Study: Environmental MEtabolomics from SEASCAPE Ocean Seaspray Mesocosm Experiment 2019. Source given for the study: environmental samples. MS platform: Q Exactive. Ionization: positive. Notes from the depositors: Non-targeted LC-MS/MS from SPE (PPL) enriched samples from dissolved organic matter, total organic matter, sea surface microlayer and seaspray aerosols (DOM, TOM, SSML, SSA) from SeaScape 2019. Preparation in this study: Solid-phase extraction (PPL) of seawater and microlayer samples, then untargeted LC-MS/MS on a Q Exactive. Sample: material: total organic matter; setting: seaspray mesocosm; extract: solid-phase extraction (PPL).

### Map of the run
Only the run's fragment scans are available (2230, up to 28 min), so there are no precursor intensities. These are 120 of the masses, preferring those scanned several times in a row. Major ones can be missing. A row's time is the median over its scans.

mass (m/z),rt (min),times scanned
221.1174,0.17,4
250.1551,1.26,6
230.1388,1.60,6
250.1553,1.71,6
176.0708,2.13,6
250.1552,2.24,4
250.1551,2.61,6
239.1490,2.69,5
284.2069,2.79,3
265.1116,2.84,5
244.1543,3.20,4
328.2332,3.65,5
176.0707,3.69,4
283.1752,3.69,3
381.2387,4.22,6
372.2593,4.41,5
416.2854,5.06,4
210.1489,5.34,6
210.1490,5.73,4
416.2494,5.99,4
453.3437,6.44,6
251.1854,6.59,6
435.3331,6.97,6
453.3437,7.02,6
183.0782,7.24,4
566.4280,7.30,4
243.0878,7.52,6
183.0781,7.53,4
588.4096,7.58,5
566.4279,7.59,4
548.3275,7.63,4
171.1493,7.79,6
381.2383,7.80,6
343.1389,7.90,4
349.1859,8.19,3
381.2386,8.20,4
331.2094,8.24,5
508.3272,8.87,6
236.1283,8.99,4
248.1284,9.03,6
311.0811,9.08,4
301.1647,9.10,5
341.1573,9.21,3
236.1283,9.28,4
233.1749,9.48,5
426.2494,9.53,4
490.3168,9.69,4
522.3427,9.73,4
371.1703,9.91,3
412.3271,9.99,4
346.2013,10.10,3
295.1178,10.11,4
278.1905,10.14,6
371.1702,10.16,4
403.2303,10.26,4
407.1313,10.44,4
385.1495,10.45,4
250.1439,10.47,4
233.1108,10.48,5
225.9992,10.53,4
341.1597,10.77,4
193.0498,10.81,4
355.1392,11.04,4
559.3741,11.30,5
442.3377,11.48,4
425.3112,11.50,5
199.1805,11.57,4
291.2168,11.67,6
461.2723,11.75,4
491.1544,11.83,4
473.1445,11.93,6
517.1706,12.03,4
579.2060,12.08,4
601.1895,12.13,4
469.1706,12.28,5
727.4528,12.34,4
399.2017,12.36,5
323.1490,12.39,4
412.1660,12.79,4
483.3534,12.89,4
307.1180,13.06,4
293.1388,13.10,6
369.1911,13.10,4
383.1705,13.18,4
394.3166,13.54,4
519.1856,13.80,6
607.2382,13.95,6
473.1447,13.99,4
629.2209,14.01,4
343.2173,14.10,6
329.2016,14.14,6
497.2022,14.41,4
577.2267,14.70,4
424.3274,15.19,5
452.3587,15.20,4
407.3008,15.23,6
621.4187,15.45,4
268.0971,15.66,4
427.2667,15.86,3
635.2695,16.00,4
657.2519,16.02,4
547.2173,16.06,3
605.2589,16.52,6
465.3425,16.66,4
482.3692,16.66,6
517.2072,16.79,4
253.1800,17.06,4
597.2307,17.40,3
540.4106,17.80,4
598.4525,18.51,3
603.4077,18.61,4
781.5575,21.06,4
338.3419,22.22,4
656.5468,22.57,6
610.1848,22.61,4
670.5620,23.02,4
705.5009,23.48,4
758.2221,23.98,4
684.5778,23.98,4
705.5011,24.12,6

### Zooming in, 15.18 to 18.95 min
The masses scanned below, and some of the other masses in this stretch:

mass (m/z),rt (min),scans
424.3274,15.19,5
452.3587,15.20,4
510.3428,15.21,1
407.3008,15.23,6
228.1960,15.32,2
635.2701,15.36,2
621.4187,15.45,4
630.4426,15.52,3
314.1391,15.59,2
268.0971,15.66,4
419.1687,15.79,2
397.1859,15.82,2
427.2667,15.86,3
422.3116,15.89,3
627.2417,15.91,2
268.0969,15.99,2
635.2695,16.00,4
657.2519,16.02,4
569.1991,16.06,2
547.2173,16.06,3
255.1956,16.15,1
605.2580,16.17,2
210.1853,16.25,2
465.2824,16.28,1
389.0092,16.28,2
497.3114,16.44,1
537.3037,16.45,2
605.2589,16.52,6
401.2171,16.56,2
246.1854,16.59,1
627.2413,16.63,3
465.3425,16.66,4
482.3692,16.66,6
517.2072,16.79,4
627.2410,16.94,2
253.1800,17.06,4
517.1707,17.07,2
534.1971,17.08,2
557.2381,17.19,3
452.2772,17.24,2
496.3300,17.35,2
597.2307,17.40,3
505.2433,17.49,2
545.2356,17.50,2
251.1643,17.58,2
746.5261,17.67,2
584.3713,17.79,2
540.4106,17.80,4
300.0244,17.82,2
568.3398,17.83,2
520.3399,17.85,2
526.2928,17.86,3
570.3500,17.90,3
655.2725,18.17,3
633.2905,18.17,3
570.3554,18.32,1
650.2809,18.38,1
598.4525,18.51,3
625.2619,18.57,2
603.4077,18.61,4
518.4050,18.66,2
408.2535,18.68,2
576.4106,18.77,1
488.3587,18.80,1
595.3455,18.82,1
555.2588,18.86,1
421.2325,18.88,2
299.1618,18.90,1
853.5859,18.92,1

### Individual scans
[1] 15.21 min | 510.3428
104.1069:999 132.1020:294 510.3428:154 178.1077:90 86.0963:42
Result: The ion is C28H48NO7+. Estimated probability 0.91.
Annotated peaks: 86.0963: C5H12N+; 104.1069: C5H14NO+; 132.1020: C6H14NO2+; 178.1077: C7H16NO4+; 510.3428: C28H48NO7+ precursor

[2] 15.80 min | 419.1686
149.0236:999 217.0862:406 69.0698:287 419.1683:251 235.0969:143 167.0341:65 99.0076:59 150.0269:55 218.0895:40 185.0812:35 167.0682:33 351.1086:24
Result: The ion is C20H28NaO8+. Another ion of the same compound would help confirm this. Estimated probability 0.91.
Annotated peaks: 69.0698: C5H9+; 99.0076: C4H3O3+; 149.0236: C8H5O3+; 167.0341: C8H7O4+; 217.0862: C13H13O3+; 235.0969: C13H15O4+; 419.1683: C20H28NaO8+ precursor

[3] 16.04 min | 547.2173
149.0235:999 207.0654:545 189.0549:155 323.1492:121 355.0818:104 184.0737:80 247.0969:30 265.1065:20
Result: Ion formula probably C28H35O11+. Estimated probability 0.58.
Annotated peaks: 149.0235: C8H5O3+; 189.0549: C11H9O3+; 207.0654: C11H11O4+; 323.1492: C17H23O6+; 355.0818: C19H15O7+

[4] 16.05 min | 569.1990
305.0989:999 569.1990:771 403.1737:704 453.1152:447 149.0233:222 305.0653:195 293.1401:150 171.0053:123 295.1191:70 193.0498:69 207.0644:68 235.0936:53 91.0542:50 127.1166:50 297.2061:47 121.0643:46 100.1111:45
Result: Ion C28H34NaO11+, likely [M+Na]+ of C28H34O11; structure open. Estimated probability 0.94.
Annotated peaks: 91.0542: C7H7+; 121.0643: C8H9O+; 149.0233: C8H5O3+; 193.0498: C10H9O4+; 207.0644: C11H11O4+; 235.0936: C11H16NaO4+; 297.2061: C17H29O4+; 305.0653: C15H13O7+; 305.0989: C14H18NaO6+; 403.1737: C20H28NaO7+; 453.1152: C22H22NaO9+; 569.1990: C28H34NaO11+ precursor

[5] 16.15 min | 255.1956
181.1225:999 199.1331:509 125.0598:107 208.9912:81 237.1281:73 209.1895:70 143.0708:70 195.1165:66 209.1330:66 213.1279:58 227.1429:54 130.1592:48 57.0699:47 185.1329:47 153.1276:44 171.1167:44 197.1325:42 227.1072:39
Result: Ion C15H27O3+, likely [M+H]+ of C15H26O3; structure open. Estimated probability 0.91.
Annotated peaks: 57.0699: C4H9+; 125.0598: C7H9O2+; 143.0708: C7H11O3+; 153.1276: C10H17O+; 171.1167: C13H15+; 181.1225: C11H17O2+ loss of C4H10O; 185.1329: C14H17+; 199.1331: C11H19O3+ loss of C4H8; 209.1895: C14H25O+ loss of CH2O2

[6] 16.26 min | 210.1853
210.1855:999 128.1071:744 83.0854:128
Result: Ion C13H24NO+, likely [M+H]+ of C13H23NO; structure open. Estimated probability 0.97.
Possible structures for C13H23NO [M+H]+ (probability): 40% N,N-dicyclohexylformamide, O=CN(C1CCCCC1)C1CCCCC1; 7% N-cyclohexylcyclohexanecarboxamide, O=C(NC1CCCCC1)C1CCCCC1; 53% none of these
Annotated peaks: 83.0854: C6H11+; 128.1071: C7H14NO+ loss of C6H10; 210.1855: C13H24NO+ precursor

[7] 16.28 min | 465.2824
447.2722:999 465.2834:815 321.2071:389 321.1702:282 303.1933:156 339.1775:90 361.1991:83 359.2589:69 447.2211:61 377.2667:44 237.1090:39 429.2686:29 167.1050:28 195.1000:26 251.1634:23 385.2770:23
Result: Ion C24H42NaO7+, likely [M+Na]+ of C24H42O7; structure open. Estimated probability 0.98.
Annotated peaks: 303.1933: C17H28NaO3+; 321.2071: C19H29O4+; 339.1775: C16H28NaO6+; 359.2589: C23H35O3+; 361.1991: C19H30NaO5+; 377.2667: C21H38NaO4+ loss of C3H4O3; 447.2722: C24H40NaO6+ loss of H2O; 465.2834: C24H42NaO7+ precursor

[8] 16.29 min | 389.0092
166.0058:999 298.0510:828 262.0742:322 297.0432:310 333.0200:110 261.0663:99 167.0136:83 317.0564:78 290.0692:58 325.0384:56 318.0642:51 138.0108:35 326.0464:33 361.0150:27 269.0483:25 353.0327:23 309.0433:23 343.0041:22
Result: Ion C18H11Cl2N2O4+, likely [M+H]+ of C18H10Cl2N2O4; structure open. Estimated probability 0.95.
Annotated peaks: 166.0058: C8H5ClNO+; 261.0663: C16H9N2O2+; 262.0742: C16H10N2O2+•; 297.0432: C16H10ClN2O2+ loss of C2HClO2; 298.0510: C16H11ClN2O2+•; 325.0384: C17H10ClN2O3+ loss of CHClO; 333.0200: C16H11Cl2N2O2+ loss of C2O2

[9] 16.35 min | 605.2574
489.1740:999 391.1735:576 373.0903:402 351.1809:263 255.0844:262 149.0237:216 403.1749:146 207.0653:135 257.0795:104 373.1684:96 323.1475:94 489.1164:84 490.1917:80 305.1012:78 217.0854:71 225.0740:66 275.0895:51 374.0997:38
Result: Ion C29H42NaO12+, likely [M+Na]+ of C29H42O12; structure open. Estimated probability 0.93.
Annotated peaks: 149.0237: C8H5O3+; 207.0653: C11H11O4+; 217.0854: C13H13O3+; 225.0740: C9H14NaO5+; 255.0844: C10H16NaO6+; 257.0795: C13H14NaO4+; 275.0895: C13H16NaO5+; 305.1012: C16H17O6+; 323.1475: C15H24NaO6+; 351.1809: C19H27O6+; 373.0903: C17H18NaO8+; 391.1735: C19H28NaO7+; 403.1749: C22H27O7+; 489.1740: C23H30NaO10+

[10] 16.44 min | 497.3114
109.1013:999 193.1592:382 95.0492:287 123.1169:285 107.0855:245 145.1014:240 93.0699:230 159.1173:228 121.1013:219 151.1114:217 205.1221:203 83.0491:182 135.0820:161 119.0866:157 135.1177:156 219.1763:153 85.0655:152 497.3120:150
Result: The ion is C27H45O8+. Estimated probability 0.97.
Annotated peaks: 83.0491: C5H7O+; 85.0655: C5H9O+; 93.0699: C7H9+; 95.0492: C6H7O+; 107.0855: C8H11+; 109.1013: C8H13+; 121.1013: C9H13+; 123.1169: C9H15+; 135.1177: C10H15+; 145.1014: C11H13+; 151.1114: C10H15O+; 159.1173: C12H15+; 193.1592: C13H21O+; 205.1221: C13H17O2+; 497.3120: C27H45O8+ precursor

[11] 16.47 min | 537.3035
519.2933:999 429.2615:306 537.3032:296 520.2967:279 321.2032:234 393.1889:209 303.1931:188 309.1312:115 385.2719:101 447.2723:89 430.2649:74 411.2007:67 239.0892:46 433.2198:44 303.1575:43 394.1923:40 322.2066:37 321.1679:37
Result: Ion C27H46NaO9+, likely [M+Na]+ of C27H46O9; structure open. Estimated probability 0.98.
Annotated peaks: 239.0892: C10H16NaO5+; 303.1575: C16H24NaO4+; 303.1931: C17H28NaO3+; 309.1312: C14H22NaO6+; 321.2032: C17H30NaO4+; 385.2719: C23H38NaO3+; 393.1889: C19H30NaO7+; 411.2007: C21H31O8+; 429.2615: C24H38NaO5+; 433.2198: C22H34NaO7+; 447.2723: C24H40NaO6+ loss of C3H6O3; 519.2933: C27H44NaO8+ loss of H2O; 537.3032: C27H46NaO9+ precursor

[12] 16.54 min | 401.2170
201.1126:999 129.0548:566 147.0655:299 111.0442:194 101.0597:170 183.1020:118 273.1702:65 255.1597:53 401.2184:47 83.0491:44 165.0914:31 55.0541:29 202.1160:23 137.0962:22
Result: The ion is C20H33O8+. Estimated probability 1.00.
Annotated peaks: 83.0491: C5H7O+; 101.0597: C5H9O2+; 111.0442: C6H7O2+; 129.0548: C6H9O3+; 147.0655: C6H11O4+; 183.1020: C10H15O3+; 201.1126: C10H17O4+; 255.1597: C14H23O4+; 273.1702: C14H25O5+; 401.2184: C20H33O8+ precursor

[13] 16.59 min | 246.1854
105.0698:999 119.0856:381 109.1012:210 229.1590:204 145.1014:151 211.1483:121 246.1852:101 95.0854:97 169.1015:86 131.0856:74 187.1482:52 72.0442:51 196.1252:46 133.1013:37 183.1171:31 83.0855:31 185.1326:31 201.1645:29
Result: The ion is C16H24NO+. Estimated probability 1.00.
Annotated peaks: 72.0442: C3H6NO+; 95.0854: C7H11+; 105.0698: C8H9+; 109.1012: C8H13+; 119.0856: C9H11+; 131.0856: C10H11+; 145.1014: C11H13+; 169.1015: C13H13+; 187.1482: C14H19+ loss of C2H5NO; 211.1483: C16H19+ loss of H2O + NH3; 229.1590: C16H21O+ loss of NH3; 246.1852: C16H24NO+ precursor

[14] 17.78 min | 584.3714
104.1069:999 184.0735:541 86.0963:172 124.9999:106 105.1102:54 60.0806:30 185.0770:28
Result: lysophosphatidylcholine; LPC 23:5; C31H54NO7P; [M+H]+. Double-bond position and branching are not determined.
Annotated peaks: 86.0963: C5H12N+; 104.1069: C5H14NO+; 124.9999: C2H6O4P+; 184.0735: C5H15NO4P+

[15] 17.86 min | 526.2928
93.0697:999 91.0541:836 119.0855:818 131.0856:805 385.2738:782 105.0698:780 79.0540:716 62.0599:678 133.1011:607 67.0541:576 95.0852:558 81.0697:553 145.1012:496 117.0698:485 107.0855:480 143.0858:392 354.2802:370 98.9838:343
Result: Fragments are those of a lysophosphatidylethanolamine. Mass fits LPE 22:6, C27H44NO7P, as [M+H]+. The chain is known only by its carbons and double bonds.
Annotated peaks: 62.0599: C2H8NO+; 67.0541: C5H7+; 79.0540: C6H7+; 81.0697: C6H9+; 91.0541: C7H7+; 93.0697: C7H9+; 95.0852: C7H11+; 98.9838: H4O4P+; 105.0698: C8H9+; 107.0855: C8H11+; 117.0698: C9H9+; 119.0855: C9H11+; 131.0856: C10H11+; 133.1011: C10H13+; 143.0858: C11H11+; 145.1012: C11H13+; 354.2802: C24H36NO+; 385.2738: C25H37O3+

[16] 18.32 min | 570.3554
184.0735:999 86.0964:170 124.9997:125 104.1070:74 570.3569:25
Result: The ion is C30H53NO7P+. Estimated probability 1.00.
Annotated peaks: 86.0964: C5H12N+; 104.1070: C5H14NO+; 124.9997: C2H6O4P+; 184.0735: C5H15NO4P+; 570.3569: C30H53NO7P+ precursor

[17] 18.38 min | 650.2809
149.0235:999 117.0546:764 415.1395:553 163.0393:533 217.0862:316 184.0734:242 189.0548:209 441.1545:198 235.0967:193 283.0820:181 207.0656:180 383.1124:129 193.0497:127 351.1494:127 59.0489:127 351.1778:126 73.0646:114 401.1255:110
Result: Ion C32H44NO13+, likely [M+NH4]+ of C32H40O13; structure open. Estimated probability 0.95.
Annotated peaks: 59.0489: C3H7O+; 73.0646: C4H9O+; 117.0546: C5H9O3+; 149.0235: C8H5O3+; 163.0393: C9H7O3+; 189.0548: C11H9O3+; 193.0497: C10H9O4+; 207.0656: C11H11O4+; 217.0862: C13H13O3+; 235.0967: C13H15O4+; 283.0820: C13H15O7+; 383.1124: C21H19O7+; 415.1395: C22H23O8+; 441.1545: C24H25O8+

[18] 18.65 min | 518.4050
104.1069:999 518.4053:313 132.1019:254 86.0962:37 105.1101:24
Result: The ion is C28H56NO7+. Estimated probability 0.98.
Annotated peaks: 104.1069: C5H14NO+; 132.1019: C6H14NO2+; 518.4053: C28H56NO7+ precursor

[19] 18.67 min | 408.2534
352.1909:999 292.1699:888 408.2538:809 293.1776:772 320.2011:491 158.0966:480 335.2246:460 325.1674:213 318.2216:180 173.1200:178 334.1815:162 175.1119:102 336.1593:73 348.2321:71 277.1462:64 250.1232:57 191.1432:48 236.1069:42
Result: The ion is C26H34NO3+. Estimated probability 1.00.
Annotated peaks: 158.0966: C11H12N+; 173.1200: C12H15N+•; 175.1119: C12H15O+; 191.1432: C13H19O+; 236.1069: C16H14NO+; 250.1232: C17H16NO+; 292.1699: C20H22NO+; 293.1776: C20H23NO+•; 318.2216: C23H28N+ loss of C3H6O3; 320.2011: C22H26NO+ loss of C4H8O2; 325.1674: C20H23NO3+•; 335.2246: C23H29NO+•; 336.1593: C21H22NO3+ loss of C5H12; 348.2321: C24H30NO+ loss of C2H4O2; 352.1909: C22H26NO3+ loss of C4H8; 408.2538: C26H34NO3+ precursor

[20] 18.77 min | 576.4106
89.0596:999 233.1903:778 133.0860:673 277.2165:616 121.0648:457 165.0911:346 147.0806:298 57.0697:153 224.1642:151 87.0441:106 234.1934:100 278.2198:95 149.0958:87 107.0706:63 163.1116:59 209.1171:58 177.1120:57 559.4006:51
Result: [M+NH4]+ of C30H54O9; best candidate, uncertain: Anapoe-X-114, CC(C)(C)CC(C)(C)c1ccc(OCCOCCOCCOCCOCCOCCOCCOCCO)cc1. Estimated probability 0.51.
Possible structures for C30H54O9 [M+NH4]+ (probability): 51% Anapoe-X-114, CC(C)(C)CC(C)(C)c1ccc(OCCOCCOCCOCCOCCOCCOCCOCCO)cc1; 11% CCCCCCCCc1ccc(OCCOCCOCCOCCOCCOCCOCCOCCO)cc1; 38% none of these
Annotated peaks: 57.0697: C4H9+; 87.0441: C4H7O2+; 89.0596: C4H9O2+; 107.0706: C4H11O3+; 121.0648: C8H9O+; 133.0860: C6H13O3+; 147.0806: C10H11O+; 149.0958: C10H13O+; 163.1116: C11H15O+; 165.0911: C10H13O2+; 177.1120: C8H17O4+; 209.1171: C12H17O3+; 224.1642: C13H22NO2+; 233.1903: C16H25O+; 277.2165: C18H29O2+

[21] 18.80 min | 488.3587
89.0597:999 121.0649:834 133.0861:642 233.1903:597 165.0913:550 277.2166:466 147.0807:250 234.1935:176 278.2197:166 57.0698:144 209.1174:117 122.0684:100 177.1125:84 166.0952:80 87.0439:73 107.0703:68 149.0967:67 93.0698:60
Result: [M+NH4]+ of C26H46O7; best candidate, uncertain: CC(C)(C)CC(C)(C)c1ccc(OCCOCCOCCOCCOCCOCCO)cc1. Estimated probability 0.70.
Possible structures for C26H46O7 [M+NH4]+ (probability): 70% CC(C)(C)CC(C)(C)c1ccc(OCCOCCOCCOCCOCCOCCO)cc1; 30% none of these
Annotated peaks: 57.0698: C4H9+; 87.0439: C4H7O2+; 93.0698: C7H9+; 107.0703: C4H11O3+; 121.0649: C8H9O+; 147.0807: C10H11O+; 149.0967: C10H13O+; 165.0913: C10H13O2+; 209.1174: C12H17O3+; 233.1903: C16H25O+

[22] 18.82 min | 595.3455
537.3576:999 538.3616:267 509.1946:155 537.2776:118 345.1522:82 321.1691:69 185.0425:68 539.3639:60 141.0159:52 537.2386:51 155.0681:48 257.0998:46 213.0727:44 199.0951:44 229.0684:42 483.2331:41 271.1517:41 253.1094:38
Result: The ion is C30H52NaO10+. This scan alone may not settle the call.

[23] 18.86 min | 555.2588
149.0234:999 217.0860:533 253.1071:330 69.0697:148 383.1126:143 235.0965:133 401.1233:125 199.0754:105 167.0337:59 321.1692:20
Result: Formula only (level 4): ion C31H39O9+; adduct uncertain.
Annotated peaks: 69.0697: C5H9+; 149.0234: C8H5O3+; 167.0337: C8H7O4+; 199.0754: C13H11O2+; 217.0860: C13H13O3+; 235.0965: C13H15O4+; 253.1071: C13H17O5+; 383.1126: C21H19O7+; 401.1233: C21H21O8+

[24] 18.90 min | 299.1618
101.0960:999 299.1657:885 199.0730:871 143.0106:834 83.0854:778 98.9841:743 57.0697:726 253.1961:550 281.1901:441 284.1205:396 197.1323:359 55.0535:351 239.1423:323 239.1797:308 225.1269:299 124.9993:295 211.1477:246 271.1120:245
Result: [M+H]+ of C12H27O6P; best candidate, uncertain: Bis(2-butoxyethyl) hydrogen phosphate, CCCCOCCOP(=O)(O)OCCOCCCC. Estimated probability 0.67.
Possible structures for C12H27O6P [M+H]+ (probability): 67% Bis(2-butoxyethyl) hydrogen phosphate, CCCCOCCOP(=O)(O)OCCOCCCC; 33% none of these
Annotated peaks: 55.0535: C4H7+; 57.0697: C4H9+; 83.0854: C6H11+; 98.9841: H4O4P+; 101.0960: C6H13O+; 124.9993: C2H6O4P+; 143.0106: C2H8O5P+; 199.0730: C6H16O5P+

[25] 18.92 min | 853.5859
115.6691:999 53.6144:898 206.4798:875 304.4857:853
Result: Ion formula probably C42H86NaO15+. Another ion of the same compound would help confirm this.

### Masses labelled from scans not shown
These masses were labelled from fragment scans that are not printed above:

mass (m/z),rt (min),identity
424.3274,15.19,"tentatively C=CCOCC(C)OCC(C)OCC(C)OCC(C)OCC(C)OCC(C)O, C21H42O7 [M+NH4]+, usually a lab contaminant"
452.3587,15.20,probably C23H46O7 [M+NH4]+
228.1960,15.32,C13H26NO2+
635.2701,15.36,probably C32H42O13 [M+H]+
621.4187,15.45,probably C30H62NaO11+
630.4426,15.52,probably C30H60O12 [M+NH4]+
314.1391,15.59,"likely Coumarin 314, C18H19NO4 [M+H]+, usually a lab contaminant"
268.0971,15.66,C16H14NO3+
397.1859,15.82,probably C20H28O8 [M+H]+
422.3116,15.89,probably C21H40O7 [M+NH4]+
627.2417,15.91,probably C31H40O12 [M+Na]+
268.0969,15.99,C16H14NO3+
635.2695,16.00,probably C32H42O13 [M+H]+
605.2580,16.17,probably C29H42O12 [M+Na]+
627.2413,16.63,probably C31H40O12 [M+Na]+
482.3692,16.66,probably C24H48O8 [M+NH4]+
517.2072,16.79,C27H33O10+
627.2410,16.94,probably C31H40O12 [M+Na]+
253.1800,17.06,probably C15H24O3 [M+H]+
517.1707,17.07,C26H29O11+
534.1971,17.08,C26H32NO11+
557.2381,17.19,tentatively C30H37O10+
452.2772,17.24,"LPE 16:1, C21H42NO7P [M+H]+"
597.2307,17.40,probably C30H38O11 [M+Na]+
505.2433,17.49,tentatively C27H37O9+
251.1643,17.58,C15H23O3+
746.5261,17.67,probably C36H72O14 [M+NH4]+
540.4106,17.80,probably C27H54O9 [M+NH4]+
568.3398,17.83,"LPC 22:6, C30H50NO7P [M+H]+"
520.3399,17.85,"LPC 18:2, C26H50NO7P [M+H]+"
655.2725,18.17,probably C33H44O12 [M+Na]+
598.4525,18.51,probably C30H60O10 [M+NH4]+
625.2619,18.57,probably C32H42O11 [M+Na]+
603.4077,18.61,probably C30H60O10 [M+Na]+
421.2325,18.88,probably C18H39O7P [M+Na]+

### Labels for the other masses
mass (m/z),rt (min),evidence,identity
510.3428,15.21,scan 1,C28H48NO7+
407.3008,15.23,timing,"probably [M+H]+ of the molecule that gives 424.3274 (tentatively C=CCOCC(C)OCC(C)OCC(C)OCC(C)OCC(C)OCC(C)O), usually a lab contaminant"
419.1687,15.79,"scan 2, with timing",probably [M+Na]+ of the molecule that gives 397.1859 (C20H28O8)
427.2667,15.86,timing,probably [M+Na]+ of the molecule that gives 422.3116 (C21H40O7)
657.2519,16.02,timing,probably [M+Na]+ of the molecule that gives 635.2695 (C32H42O13)
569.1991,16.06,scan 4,probably C28H34O11 [M+Na]+
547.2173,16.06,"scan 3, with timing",probably [M+H]+ of the molecule that gives 569.1991 (C28H34O11)
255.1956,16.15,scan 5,probably C15H26O3 [M+H]+
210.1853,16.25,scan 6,probably C13H23NO [M+H]+
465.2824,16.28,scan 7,probably C24H42O7 [M+Na]+
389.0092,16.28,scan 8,probably C18H10Cl2N2O4 [M+H]+
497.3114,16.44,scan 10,C27H45O8+
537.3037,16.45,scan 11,probably C27H46O9 [M+Na]+
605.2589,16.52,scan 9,probably C29H42O12 [M+Na]+
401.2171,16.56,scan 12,C20H33O8+
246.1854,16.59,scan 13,C16H24NO+
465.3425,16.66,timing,probably [M+H]+ of the molecule that gives 482.3692 (C24H48O8)
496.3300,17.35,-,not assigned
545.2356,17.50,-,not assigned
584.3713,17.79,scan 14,"LPC 23:5, C31H54NO7P [M+H]+"
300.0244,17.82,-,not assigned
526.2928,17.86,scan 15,"LPE 22:6, C27H44NO7P [M+H]+"
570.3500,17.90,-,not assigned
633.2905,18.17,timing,probably [M+H]+ of the molecule that gives 655.2725 (C33H44O12)
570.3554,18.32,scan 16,C30H53NO7P+
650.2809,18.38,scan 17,probably C32H40O13 [M+NH4]+
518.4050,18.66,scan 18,C28H56NO7+
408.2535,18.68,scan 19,C26H34NO3+
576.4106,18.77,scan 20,"tentatively Anapoe-X-114, C30H54O9 [M+NH4]+, usually a lab contaminant"
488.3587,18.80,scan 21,"tentatively CC(C)(C)CC(C)(C)c1ccc(OCCOCCOCCOCCOCCOCCO)cc1, C26H46O7 [M+NH4]+, usually a lab contaminant"
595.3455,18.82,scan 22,probably C30H52NaO10+
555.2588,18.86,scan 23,C31H39O9+
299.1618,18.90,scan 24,"tentatively Bis(2-butoxyethyl) hydrogen phosphate, C12H27O6P [M+H]+, usually a lab contaminant"
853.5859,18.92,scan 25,tentatively C42H86NaO15+

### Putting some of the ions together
- At 15.19 min, 2 masses probably come from one molecule, tentatively C=CCOCC(C)OCC(C)OCC(C)OCC(C)OCC(C)OCC(C)O (C21H42O7), usually a lab contaminant: 424.3274 [M+NH4]+ and 407.3008 [M+H]+.
- At 15.82 min, 2 masses probably come from one molecule, C20H28O8: 397.1859 [M+H]+ and 419.1687 [M+Na]+.
- At 15.89 min, 2 masses probably come from one molecule, C21H40O7: 422.3116 [M+NH4]+ and 427.2667 [M+Na]+.
- At 16.00 min, 2 masses probably come from one molecule, C32H42O13: 635.2695 [M+H]+ and 657.2519 [M+Na]+.
- At 16.06 min, 2 masses probably come from one molecule, C28H34O11: 569.1991 [M+Na]+ and 547.2173 [M+H]+.
- At 16.66 min, 2 masses probably come from one molecule, C24H48O8: 482.3692 [M+NH4]+ and 465.3425 [M+H]+.
- At 18.17 min, 2 masses probably come from one molecule, C33H44O12: 655.2725 [M+Na]+ and 633.2905 [M+H]+.